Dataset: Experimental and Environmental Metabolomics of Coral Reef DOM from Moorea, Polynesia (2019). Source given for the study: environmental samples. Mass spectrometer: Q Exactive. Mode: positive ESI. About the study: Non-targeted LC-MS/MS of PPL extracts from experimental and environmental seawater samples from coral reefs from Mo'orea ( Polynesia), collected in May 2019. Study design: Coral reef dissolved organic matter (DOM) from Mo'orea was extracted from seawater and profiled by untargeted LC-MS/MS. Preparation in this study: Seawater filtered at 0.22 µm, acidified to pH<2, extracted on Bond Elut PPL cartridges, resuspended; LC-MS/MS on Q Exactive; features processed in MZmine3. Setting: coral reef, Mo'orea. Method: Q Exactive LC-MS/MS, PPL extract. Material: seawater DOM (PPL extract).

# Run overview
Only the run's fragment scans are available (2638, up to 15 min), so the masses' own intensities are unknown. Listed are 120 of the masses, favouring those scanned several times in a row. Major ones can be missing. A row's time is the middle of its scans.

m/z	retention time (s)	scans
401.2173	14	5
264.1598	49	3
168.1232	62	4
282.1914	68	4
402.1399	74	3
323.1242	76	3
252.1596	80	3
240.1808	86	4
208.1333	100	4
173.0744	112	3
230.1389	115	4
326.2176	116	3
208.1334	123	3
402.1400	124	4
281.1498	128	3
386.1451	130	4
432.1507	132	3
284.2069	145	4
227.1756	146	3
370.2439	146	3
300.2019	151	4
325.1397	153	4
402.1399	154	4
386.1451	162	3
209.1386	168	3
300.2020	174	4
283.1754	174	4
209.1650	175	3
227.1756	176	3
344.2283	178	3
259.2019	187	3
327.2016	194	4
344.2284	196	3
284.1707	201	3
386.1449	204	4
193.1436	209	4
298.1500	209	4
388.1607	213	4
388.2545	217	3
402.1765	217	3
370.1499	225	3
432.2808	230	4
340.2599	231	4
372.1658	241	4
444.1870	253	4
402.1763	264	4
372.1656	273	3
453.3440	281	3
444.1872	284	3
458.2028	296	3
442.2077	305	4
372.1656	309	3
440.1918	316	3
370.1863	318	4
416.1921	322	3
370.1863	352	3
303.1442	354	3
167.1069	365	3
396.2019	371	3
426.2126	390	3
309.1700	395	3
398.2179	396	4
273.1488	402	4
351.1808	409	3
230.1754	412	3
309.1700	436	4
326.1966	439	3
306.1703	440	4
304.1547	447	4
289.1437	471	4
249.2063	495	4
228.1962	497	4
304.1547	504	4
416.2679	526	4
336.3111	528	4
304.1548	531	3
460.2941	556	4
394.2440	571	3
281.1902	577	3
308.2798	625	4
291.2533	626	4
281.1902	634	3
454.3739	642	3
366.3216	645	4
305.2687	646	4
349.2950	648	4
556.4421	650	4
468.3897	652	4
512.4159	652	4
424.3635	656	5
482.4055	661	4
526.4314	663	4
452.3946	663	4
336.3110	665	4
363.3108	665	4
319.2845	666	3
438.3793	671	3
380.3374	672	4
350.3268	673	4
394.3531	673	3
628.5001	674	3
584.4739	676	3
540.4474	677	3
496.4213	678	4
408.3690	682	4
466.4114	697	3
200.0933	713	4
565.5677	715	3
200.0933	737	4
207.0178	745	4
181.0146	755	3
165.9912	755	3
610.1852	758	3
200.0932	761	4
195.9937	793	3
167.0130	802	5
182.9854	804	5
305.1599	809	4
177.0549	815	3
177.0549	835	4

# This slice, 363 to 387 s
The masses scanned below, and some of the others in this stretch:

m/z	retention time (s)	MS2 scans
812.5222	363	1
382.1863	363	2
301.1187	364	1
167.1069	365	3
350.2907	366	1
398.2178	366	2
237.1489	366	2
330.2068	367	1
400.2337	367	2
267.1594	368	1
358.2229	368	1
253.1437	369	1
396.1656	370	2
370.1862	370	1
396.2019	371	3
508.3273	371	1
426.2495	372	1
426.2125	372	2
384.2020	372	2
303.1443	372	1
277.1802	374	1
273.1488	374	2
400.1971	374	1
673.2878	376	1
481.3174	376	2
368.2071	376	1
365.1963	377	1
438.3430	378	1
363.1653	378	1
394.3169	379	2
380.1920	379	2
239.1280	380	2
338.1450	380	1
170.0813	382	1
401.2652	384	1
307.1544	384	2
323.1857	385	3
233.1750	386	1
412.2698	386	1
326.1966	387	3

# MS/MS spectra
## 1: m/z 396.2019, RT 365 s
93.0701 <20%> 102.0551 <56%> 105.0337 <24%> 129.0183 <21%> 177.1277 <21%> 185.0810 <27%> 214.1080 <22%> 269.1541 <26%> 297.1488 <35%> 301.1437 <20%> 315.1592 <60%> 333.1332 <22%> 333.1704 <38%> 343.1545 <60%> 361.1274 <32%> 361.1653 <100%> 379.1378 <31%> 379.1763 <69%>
Composition C20H30NO7+; not identified further.
Assigned peaks: 93.0701 = C7H9+; 105.0337 = C7H5O+; 129.0183 = C5H5O4+; 177.1277 = C12H17O+; 185.0810 = C9H13O4+; 214.1080 = C10H16NO4+; 269.1541 = C18H21O2+; 297.1488 = C19H21O3+; 301.1437 = C18H21O4+; 315.1592 = C19H23O4+; 333.1332 = C18H21O6+; 333.1704 = C19H25O5+; 343.1545 = C20H23O5+; 361.1653 = C20H25O6+; 379.1763 = C20H27O7+

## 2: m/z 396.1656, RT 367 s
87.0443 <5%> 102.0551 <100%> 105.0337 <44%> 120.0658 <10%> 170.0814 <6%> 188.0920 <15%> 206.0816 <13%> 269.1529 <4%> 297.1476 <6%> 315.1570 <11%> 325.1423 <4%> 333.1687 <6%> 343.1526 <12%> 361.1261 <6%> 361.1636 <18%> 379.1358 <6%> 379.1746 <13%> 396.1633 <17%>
Ion formula probably C19H26NO8+.
Assigned peaks: 87.0443 = C4H7O2+; 102.0551 = C4H8NO2+; 105.0337 = C7H5O+; 120.0658 = C4H10NO3+; 170.0814 = C8H12NO3+; 188.0920 = C8H14NO4+; 206.0816 = C11H12NO3+; 396.1633 = precursor

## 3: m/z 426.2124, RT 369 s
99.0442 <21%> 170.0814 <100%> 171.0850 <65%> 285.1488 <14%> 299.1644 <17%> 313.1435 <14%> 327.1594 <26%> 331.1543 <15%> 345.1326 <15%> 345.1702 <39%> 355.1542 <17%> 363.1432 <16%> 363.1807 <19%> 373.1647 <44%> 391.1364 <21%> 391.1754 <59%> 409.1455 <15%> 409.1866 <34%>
Composition C21H32NO8+; not identified further.
Assigned peaks: 99.0442 = C5H7O2+; 170.0814 = C8H12NO3+; 285.1488 = C18H21O3+; 299.1644 = C19H23O3+; 313.1435 = C19H21O4+; 327.1594 = C20H23O4+; 331.1543 = C19H23O5+; 345.1702 = C20H25O5+; 355.1542 = C21H23O5+; 363.1807 = C20H27O6+; 373.1647 = C21H25O6+; 391.1754 = C21H27O7+; 409.1866 = C21H29O8+

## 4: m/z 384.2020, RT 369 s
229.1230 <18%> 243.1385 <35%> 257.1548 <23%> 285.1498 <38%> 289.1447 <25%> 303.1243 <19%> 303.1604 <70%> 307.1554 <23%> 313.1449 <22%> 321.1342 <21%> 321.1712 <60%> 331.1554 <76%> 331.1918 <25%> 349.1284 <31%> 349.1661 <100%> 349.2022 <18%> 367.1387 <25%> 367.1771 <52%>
C19H30NO7+; most likely C19H26O7 as [M+NH4]+. No structure assigned.
Assigned peaks: 243.1385 = C16H19O2+; 257.1548 = C17H21O2+; 285.1498 = C18H21O3+; 289.1447 = C17H21O4+; 303.1604 = C18H23O4+; 321.1342 = C17H21O6+; 331.1554 = C19H23O5+; 349.1661 = C19H25O6+

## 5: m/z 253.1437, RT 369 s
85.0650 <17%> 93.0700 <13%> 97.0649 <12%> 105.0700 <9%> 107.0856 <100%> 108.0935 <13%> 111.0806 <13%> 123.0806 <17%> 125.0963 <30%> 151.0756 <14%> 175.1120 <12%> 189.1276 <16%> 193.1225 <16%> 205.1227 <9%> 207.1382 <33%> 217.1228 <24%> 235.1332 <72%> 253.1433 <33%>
C14H21O4+; most likely C14H20O4 as [M+H]+. No structure assigned.
Assigned peaks: 85.0650 = C5H9O+; 93.0700 = C7H9+; 97.0649 = C6H9O+; 105.0700 = C8H9+; 107.0856 = C8H11+; 111.0806 = C7H11O+; 123.0806 = C8H11O+; 125.0963 = C8H13O+; 151.0756 = C9H11O2+; 175.1120 = C12H15O+; 189.1276 = C13H17O+; 193.1225 = C12H17O2+; 205.1227 = C13H17O2+; 207.1382 = C13H19O2+; 217.1228 = C14H17O2+; 235.1332 = C14H19O3+; 253.1433 = precursor

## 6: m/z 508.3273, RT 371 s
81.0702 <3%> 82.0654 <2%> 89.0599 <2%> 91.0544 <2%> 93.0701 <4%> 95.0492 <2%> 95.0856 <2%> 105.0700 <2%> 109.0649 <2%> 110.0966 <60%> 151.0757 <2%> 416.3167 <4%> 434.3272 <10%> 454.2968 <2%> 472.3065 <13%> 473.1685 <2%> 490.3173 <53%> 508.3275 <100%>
Composition C28H46NO7+; not identified further.
Assigned peaks: 81.0702 = C6H9+; 93.0701 = C7H9+; 109.0649 = C7H9O+; 110.0966 = C7H12N+; 416.3167 = C26H42NO3+; 434.3272 = C26H44NO4+; 472.3065 = C28H42NO5+; 490.3173 = C28H44NO6+; 508.3275 = precursor

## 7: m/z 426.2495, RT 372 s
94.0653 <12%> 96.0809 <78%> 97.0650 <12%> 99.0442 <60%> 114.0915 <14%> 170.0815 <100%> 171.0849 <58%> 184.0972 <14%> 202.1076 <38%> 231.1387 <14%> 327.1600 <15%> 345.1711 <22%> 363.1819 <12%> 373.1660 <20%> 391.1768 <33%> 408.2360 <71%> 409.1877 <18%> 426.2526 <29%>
C22H36NO7+; most likely C22H35NO7 as [M+H]+. No structure assigned.
Assigned peaks: 94.0653 = C6H8N+; 96.0809 = C6H10N+; 97.0650 = C6H9O+; 99.0442 = C5H7O2+; 114.0915 = C6H12NO+; 170.0815 = C8H12NO3+; 184.0972 = C9H14NO3+; 202.1076 = C9H16NO4+; 231.1387 = C15H19O2+; 327.1600 = C20H23O4+; 345.1711 = C20H25O5+; 426.2526 = precursor

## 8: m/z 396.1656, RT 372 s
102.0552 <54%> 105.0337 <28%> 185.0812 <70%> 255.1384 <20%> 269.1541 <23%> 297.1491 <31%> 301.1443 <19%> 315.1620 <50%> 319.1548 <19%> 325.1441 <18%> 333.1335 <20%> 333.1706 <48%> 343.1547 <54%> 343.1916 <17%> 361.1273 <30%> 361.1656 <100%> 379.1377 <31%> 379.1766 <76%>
Ion formula probably C19H26NO8+. This scan alone may not settle the call.

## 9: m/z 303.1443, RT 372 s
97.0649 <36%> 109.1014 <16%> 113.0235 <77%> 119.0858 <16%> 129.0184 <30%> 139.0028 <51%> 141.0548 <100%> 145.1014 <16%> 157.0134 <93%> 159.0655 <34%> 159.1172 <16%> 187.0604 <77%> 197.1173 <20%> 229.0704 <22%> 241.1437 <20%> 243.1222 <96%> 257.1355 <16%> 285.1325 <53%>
C14H23O7+; most likely C14H22O7 as [M+H]+. No structure assigned.
Assigned peaks: 97.0649 = C6H9O+; 109.1014 = C8H13+; 113.0235 = C5H5O3+; 119.0858 = C9H11+; 129.0184 = C5H5O4+; 141.0548 = C7H9O3+; 145.1014 = C11H13+; 157.0134 = C6H5O5+; 159.0655 = C7H11O4+; 159.1172 = C12H15+; 187.0604 = C8H11O5+; 197.1173 = C11H17O3+; 229.0704 = C10H13O6+; 241.1437 = C13H21O4+; 243.1222 = C12H19O5+

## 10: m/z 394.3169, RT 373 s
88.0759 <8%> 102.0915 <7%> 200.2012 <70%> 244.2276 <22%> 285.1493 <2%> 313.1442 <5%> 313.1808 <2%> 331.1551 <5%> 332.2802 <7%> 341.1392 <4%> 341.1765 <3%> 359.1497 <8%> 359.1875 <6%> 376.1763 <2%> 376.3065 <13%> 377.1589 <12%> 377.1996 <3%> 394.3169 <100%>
Losses from the precursor: H2O to 376.3065. Ranked ion formulas (unconfirmed): C20H44NO6+ 0.94. If C20H44NO6+: fragment formulas: 376.3065 C20H42NO5+, 332.2802 C18H38NO4+, 244.2276 C14H30NO2+, 200.2012 C12H26NO+, 102.0915 C5H12NO+, 88.0759 C4H10NO+. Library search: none.

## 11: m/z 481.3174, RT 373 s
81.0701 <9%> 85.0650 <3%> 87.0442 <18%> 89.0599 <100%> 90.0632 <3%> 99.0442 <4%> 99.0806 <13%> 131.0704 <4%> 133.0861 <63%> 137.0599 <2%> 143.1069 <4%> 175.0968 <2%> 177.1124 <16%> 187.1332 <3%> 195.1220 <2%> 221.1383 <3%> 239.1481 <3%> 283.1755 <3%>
By mass alone: 133.0861 C6H13O3+, 99.0806 C6H11O+, 89.0599 C4H9O2+, 87.0442 C4H7O2+, 81.0701 C6H9+. Ranked ion formulas (unconfirmed): C27H45O7+ 0.37. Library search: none.

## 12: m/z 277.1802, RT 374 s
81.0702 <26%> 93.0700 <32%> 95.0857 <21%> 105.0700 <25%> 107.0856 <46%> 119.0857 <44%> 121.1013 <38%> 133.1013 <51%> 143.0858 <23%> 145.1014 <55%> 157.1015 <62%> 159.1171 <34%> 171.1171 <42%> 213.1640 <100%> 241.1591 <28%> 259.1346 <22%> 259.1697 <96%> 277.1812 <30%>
Composition C17H25O3+; not identified further.
Assigned peaks: 81.0702 = C6H9+; 93.0700 = C7H9+; 95.0857 = C7H11+; 105.0700 = C8H9+; 107.0856 = C8H11+; 119.0857 = C9H11+; 121.1013 = C9H13+; 133.1013 = C10H13+; 143.0858 = C11H11+; 145.1014 = C11H13+; 157.1015 = C12H13+; 159.1171 = C12H15+; 171.1171 = C13H15+; 213.1640 = C16H21+; 241.1591 = C17H21O+; 259.1697 = C17H23O2+; 277.1812 = precursor

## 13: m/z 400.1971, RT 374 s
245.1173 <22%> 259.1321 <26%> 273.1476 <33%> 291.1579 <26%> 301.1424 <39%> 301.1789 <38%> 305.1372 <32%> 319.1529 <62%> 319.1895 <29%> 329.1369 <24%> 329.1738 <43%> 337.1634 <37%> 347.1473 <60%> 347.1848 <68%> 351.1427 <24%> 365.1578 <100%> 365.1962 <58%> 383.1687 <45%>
Composition C19H30NO8+; not identified further. This scan alone may not settle the call.

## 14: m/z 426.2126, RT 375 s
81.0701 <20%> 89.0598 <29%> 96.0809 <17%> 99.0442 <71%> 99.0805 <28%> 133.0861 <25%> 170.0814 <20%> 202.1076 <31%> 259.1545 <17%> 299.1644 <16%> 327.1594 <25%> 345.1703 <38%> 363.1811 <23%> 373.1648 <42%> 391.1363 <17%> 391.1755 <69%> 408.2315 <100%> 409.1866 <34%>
Composition C21H32NO8+; not identified further.
Assigned peaks: 81.0701 = C6H9+; 89.0598 = C4H9O2+; 99.0442 = C5H7O2+; 99.0805 = C6H11O+; 133.0861 = C6H13O3+; 170.0814 = C8H12NO3+; 202.1076 = C9H16NO4+; 259.1545 = C13H23O5+; 299.1644 = C19H23O3+; 327.1594 = C20H23O4+; 345.1703 = C20H25O5+; 363.1811 = C20H27O6+; 373.1648 = C21H25O6+; 391.1755 = C21H27O7+; 409.1866 = C21H29O8+

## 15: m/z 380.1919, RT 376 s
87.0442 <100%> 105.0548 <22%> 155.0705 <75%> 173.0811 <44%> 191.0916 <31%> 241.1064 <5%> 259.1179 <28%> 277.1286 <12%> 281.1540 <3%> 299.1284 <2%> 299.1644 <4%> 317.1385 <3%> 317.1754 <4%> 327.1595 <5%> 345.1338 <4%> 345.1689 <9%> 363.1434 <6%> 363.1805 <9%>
[M+NH4]+ of C16H26O9, probably CC(O)CC(=O)OC(C)CC(=O)OC(C)CC(=O)OC(C)CC(=O)O. Class: Carboxylic acids and derivatives.
Candidates for C16H26O9 [M+NH4]+, with the chance of each: 71% CC(O)CC(=O)OC(C)CC(=O)OC(C)CC(=O)OC(C)CC(=O)O; 29% something else
Assigned peaks: 87.0442 = C4H7O2+; 105.0548 = C4H9O3+; 155.0705 = C8H11O3+; 173.0811 = C8H13O4+; 191.0916 = C8H15O5+; 259.1179 = C12H19O6+; 277.1286 = C12H21O7+

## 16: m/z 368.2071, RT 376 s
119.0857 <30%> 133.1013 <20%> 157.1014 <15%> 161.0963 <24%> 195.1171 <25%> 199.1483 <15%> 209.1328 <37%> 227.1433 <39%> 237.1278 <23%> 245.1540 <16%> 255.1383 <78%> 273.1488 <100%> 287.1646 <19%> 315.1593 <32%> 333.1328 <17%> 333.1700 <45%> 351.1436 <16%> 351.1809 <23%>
C19H30NO6+; most likely C19H26O6 as [M+NH4]+. No structure assigned.
Assigned peaks: 119.0857 = C9H11+; 133.1013 = C10H13+; 157.1014 = C12H13+; 161.0963 = C11H13O+; 195.1171 = C15H15+; 199.1483 = C15H19+; 209.1328 = C16H17+; 227.1433 = C16H19O+; 237.1278 = C17H17O+; 245.1540 = C16H21O2+; 255.1383 = C17H19O2+; 273.1488 = C17H21O3+; 287.1646 = C18H23O3+; 315.1593 = C19H23O4+; 333.1700 = C19H25O5+; 351.1809 = C19H27O6+

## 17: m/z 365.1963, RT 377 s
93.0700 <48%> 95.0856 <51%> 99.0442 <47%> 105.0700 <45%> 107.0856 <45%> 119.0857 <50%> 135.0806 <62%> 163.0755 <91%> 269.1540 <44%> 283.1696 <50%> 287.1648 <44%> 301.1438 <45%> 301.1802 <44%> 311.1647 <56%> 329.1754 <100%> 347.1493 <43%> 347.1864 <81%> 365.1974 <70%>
Composition C20H29O6+; not identified further.
Assigned peaks: 93.0700 = C7H9+; 95.0856 = C7H11+; 99.0442 = C5H7O2+; 105.0700 = C8H9+; 107.0856 = C8H11+; 119.0857 = C9H11+; 135.0806 = C9H11O+; 163.0755 = C10H11O2+; 269.1540 = C18H21O2+; 283.1696 = C19H23O2+; 287.1648 = C18H23O3+; 301.1438 = C18H21O4+; 301.1802 = C19H25O3+; 311.1647 = C20H23O3+; 329.1754 = C20H25O4+; 347.1864 = C20H27O5+; 365.1974 = precursor

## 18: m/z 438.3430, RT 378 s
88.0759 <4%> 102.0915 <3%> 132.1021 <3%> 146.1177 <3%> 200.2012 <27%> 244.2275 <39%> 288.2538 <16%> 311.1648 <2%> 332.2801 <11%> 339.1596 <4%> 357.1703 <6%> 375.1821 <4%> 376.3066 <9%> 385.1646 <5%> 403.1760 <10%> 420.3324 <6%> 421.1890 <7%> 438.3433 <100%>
C22H48NO7+; most likely C22H47NO7 as [M+H]+. No structure assigned.
Assigned peaks: 88.0759 = C4H10NO+; 102.0915 = C5H12NO+; 132.1021 = C6H14NO2+; 146.1177 = C7H16NO2+; 200.2012 = C12H26NO+; 244.2275 = C14H30NO2+; 288.2538 = C16H34NO3+; 332.2801 = C18H38NO4+; 376.3066 = C20H42NO5+; 420.3324 = C22H46NO6+; 438.3433 = precursor

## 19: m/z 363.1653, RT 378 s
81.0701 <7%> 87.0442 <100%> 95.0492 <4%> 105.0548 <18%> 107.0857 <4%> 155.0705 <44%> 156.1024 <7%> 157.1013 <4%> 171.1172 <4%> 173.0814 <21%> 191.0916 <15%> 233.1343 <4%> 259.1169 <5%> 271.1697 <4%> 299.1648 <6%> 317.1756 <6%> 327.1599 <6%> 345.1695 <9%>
Appears at about the same time as scan 15, and together they fit one molecule, C16H26O9, as [M+NH4]+ there and [M+H]+ here. So this ion is probably C16H27O9+.
Candidates for C16H26O9 [M+H]+, with the chance of each: 50% CC(O)CC(=O)OC(C)CC(=O)OC(C)CC(=O)OC(C)CC(=O)O; 50% something else
Assigned peaks: 81.0701 = C6H9+; 87.0442 = C4H7O2+; 105.0548 = C4H9O3+; 155.0705 = C8H11O3+; 157.1013 = C12H13+; 173.0814 = C8H13O4+; 191.0916 = C8H15O5+

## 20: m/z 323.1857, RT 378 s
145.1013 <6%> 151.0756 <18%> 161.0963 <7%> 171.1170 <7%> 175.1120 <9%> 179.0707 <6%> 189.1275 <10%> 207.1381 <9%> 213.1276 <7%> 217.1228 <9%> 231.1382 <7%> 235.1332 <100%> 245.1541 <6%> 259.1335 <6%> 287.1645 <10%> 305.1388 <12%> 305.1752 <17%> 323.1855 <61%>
Composition C18H27O5+; not identified further.
Assigned peaks: 145.1013 = C11H13+; 151.0756 = C9H11O2+; 161.0963 = C11H13O+; 171.1170 = C13H15+; 175.1120 = C12H15O+; 179.0707 = C10H11O3+; 189.1275 = C13H17O+; 207.1381 = C13H19O2+; 213.1276 = C15H17O+; 217.1228 = C14H17O2+; 231.1382 = C15H19O2+; 235.1332 = C14H19O3+; 245.1541 = C16H21O2+; 259.1335 = C16H19O3+; 287.1645 = C18H23O3+; 305.1752 = C18H25O4+; 323.1855 = precursor

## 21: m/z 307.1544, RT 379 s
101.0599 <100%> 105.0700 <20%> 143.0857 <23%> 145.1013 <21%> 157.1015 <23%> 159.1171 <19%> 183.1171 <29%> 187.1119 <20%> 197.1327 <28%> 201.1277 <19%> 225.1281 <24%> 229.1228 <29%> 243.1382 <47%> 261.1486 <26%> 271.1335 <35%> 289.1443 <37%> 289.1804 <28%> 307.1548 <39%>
Composition C17H23O5+; not identified further.
Candidates for C17H22O5 [M+H]+, with the chance of each: 19% Tenulin, CC1CC2OC(=O)C3(C)C2C(OC3(C)O)C2(C)C(=O)C=CC12; 81% something else
Assigned peaks: 101.0599 = C5H9O2+; 105.0700 = C8H9+; 143.0857 = C11H11+; 145.1013 = C11H13+; 157.1015 = C12H13+; 159.1171 = C12H15+; 183.1171 = C14H15+; 187.1119 = C13H15O+; 197.1327 = C15H17+; 201.1277 = C14H17O+; 225.1281 = C16H17O+; 229.1228 = C15H17O2+; 243.1382 = C16H19O2+; 261.1486 = C16H21O3+; 271.1335 = C17H19O3+; 289.1443 = C17H21O4+; 307.1548 = precursor

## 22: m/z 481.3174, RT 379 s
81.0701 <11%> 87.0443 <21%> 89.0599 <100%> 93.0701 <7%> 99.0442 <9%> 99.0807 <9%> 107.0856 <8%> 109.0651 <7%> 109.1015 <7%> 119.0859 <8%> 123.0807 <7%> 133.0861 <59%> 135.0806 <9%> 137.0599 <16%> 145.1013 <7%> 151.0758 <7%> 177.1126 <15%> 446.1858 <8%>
By mass alone: 151.0758 C9H11O2+, 145.1013 C11H13+, 137.0599 C8H9O2+, 135.0806 C9H11O+, 133.0861 C6H13O3+, 123.0807 C8H11O+, 119.0859 C9H11+, 109.1015 C8H13+, 109.0651 C7H9O+, 107.0856 C8H11+, 99.0807 C6H11O+, 99.0442 C5H7O2+, 93.0701 C7H9+, 89.0599 C4H9O2+, 87.0443 C4H7O2+, 81.0701 C6H9+. Ranked ion formulas (unconfirmed): C27H45O7+ 0.40. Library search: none.

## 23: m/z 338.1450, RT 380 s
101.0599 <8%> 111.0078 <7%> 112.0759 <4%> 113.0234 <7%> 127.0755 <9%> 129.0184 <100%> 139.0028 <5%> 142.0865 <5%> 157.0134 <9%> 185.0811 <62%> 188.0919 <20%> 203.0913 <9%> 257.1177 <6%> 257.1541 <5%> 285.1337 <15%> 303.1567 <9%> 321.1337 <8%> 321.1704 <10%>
Composition C13H24NO9+; not identified further. Class: Carboxylic acids and derivatives.
Assigned peaks: 101.0599 = C5H9O2+; 111.0078 = C5H3O3+; 113.0234 = C5H5O3+; 127.0755 = C7H11O2+; 129.0184 = C5H5O4+; 157.0134 = C6H5O5+; 185.0811 = C9H13O4+; 188.0919 = C8H14NO4+; 203.0913 = C9H15O5+

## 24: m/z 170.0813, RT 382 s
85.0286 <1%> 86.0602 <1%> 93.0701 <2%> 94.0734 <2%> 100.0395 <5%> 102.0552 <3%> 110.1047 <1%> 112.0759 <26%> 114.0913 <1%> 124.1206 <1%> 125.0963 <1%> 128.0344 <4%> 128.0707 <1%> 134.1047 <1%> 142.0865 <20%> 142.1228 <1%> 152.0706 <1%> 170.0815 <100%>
Composition C8H12NO3+; not identified further.
Assigned peaks: 93.0701 = C7H9+; 100.0395 = C4H6NO2+; 102.0552 = C4H8NO2+; 112.0759 = C6H10NO+; 128.0344 = C5H6NO3+; 128.0707 = C6H10NO2+; 142.0865 = C7H12NO2+; 170.0815 = precursor

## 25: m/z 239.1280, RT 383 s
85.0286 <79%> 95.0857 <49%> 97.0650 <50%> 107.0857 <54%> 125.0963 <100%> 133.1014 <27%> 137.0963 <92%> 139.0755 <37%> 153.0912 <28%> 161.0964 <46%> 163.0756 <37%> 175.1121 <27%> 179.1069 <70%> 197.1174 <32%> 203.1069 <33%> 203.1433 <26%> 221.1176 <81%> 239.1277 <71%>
C13H19O4+; most likely C13H18O4 as [M+H]+. No structure assigned.
Assigned peaks: 85.0286 = C4H5O2+; 95.0857 = C7H11+; 97.0650 = C6H9O+; 107.0857 = C8H11+; 125.0963 = C8H13O+; 133.1014 = C10H13+; 137.0963 = C9H13O+; 139.0755 = C8H11O2+; 153.0912 = C9H13O2+; 161.0964 = C11H13O+; 163.0756 = C10H11O2+; 175.1121 = C12H15O+; 179.1069 = C11H15O2+; 197.1174 = C11H17O3+; 203.1069 = C13H15O2+; 221.1176 = C13H17O3+; 239.1277 = precursor

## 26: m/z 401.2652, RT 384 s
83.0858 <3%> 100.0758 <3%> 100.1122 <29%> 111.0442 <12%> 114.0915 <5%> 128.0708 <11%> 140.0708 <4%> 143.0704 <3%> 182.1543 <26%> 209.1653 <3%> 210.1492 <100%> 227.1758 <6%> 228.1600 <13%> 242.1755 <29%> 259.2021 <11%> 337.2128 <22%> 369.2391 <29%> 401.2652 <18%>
C20H37N2O6+; most likely C20H36N2O6 as [M+H]+. No structure assigned. Class: Fatty Acyls.
Candidates for C20H36N2O6 [M+H]+, with the chance of each: 24% COC(=O)CCCCC(=O)NCCCCCCNC(=O)CCCCC(=O)OC; 3% O=C(O)CCCCCC(=O)NCCCCCCNC(=O)CCCCCC(=O)O; 73% something else
Assigned peaks: 100.1122 = C6H14N+; 111.0442 = C6H7O2+; 114.0915 = C6H12NO+; 128.0708 = C6H10NO2+; 140.0708 = C7H10NO2+; 182.1543 = C11H20NO+; 210.1492 = C12H20NO2+; 227.1758 = C12H23N2O2+; 228.1600 = C12H22NO3+; 242.1755 = C13H24NO3+; 259.2021 = C13H27N2O3+; 337.2128 = C18H29N2O4+; 369.2391 = C19H33N2O5+; 401.2652 = precursor

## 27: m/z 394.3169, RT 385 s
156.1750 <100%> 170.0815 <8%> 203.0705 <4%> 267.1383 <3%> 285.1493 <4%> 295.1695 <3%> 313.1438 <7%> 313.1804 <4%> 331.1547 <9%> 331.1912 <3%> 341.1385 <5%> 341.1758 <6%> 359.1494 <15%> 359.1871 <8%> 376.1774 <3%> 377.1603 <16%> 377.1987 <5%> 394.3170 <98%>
Ion formula probably C20H44NO6+. This spectrum alone may not be enough to confirm it.
Assigned peaks: 156.1750 = C10H22N+; 170.0815 = C8H12NO3+; 394.3170 = precursor

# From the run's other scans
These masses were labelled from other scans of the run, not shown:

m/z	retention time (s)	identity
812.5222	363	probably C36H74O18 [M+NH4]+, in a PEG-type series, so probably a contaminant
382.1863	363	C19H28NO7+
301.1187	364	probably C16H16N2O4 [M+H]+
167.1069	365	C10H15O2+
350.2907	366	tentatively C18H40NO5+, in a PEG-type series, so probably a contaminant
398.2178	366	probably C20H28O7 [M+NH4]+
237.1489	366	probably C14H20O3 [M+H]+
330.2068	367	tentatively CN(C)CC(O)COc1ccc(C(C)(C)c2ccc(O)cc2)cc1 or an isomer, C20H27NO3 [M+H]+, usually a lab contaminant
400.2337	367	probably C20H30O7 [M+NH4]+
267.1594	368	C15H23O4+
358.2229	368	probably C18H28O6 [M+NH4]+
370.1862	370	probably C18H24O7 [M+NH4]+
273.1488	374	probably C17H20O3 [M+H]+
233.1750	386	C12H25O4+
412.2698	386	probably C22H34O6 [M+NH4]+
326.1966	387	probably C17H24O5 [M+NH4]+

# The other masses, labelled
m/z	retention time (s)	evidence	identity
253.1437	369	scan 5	probably C14H20O4 [M+H]+
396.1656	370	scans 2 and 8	tentatively C19H26NO8+
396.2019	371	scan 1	C20H30NO7+
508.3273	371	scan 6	C28H46NO7+
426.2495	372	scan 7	probably C22H35NO7 [M+H]+
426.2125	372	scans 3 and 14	C21H32NO8+
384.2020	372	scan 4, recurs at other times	probably C19H26O7 [M+NH4]+ (perhaps background, or a peak's tail)
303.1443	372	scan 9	probably C14H22O7 [M+H]+
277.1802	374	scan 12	C17H25O3+
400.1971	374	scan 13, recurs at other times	probably C19H30NO8+ (perhaps background, or a peak's tail)
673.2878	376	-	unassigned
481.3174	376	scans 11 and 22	unassigned
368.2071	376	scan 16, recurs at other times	probably C19H26O6 [M+NH4]+ (perhaps background, or a peak's tail)
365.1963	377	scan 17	C20H29O6+
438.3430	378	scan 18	probably C22H47NO7 [M+H]+, in a PEG-type series, so probably a contaminant
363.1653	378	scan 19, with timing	probably [M+H]+ of the molecule that gives 380.1920 (C16H26O9)
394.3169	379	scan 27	tentatively C20H44NO6+, in a PEG-type series, so probably a contaminant
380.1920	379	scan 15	likely CC(O)CC(=O)OC(C)CC(=O)OC(C)CC(=O)OC(C)CC(=O)O, C16H26O9 [M+NH4]+
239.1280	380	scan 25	probably C13H18O4 [M+H]+
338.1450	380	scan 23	C13H24NO9+
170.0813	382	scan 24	C8H12NO3+
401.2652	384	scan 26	probably C20H36N2O6 [M+H]+
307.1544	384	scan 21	C17H23O5+
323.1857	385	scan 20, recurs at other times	C18H27O5+ (perhaps background, or a peak's tail)

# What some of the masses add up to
- At 379 s, 2 masses probably come from one molecule, likely CC(O)CC(=O)OC(C)CC(=O)OC(C)CC(=O)OC(C)CC(=O)O (C16H26O9): 380.1920 [M+NH4]+ and 363.1653 [M+H]+.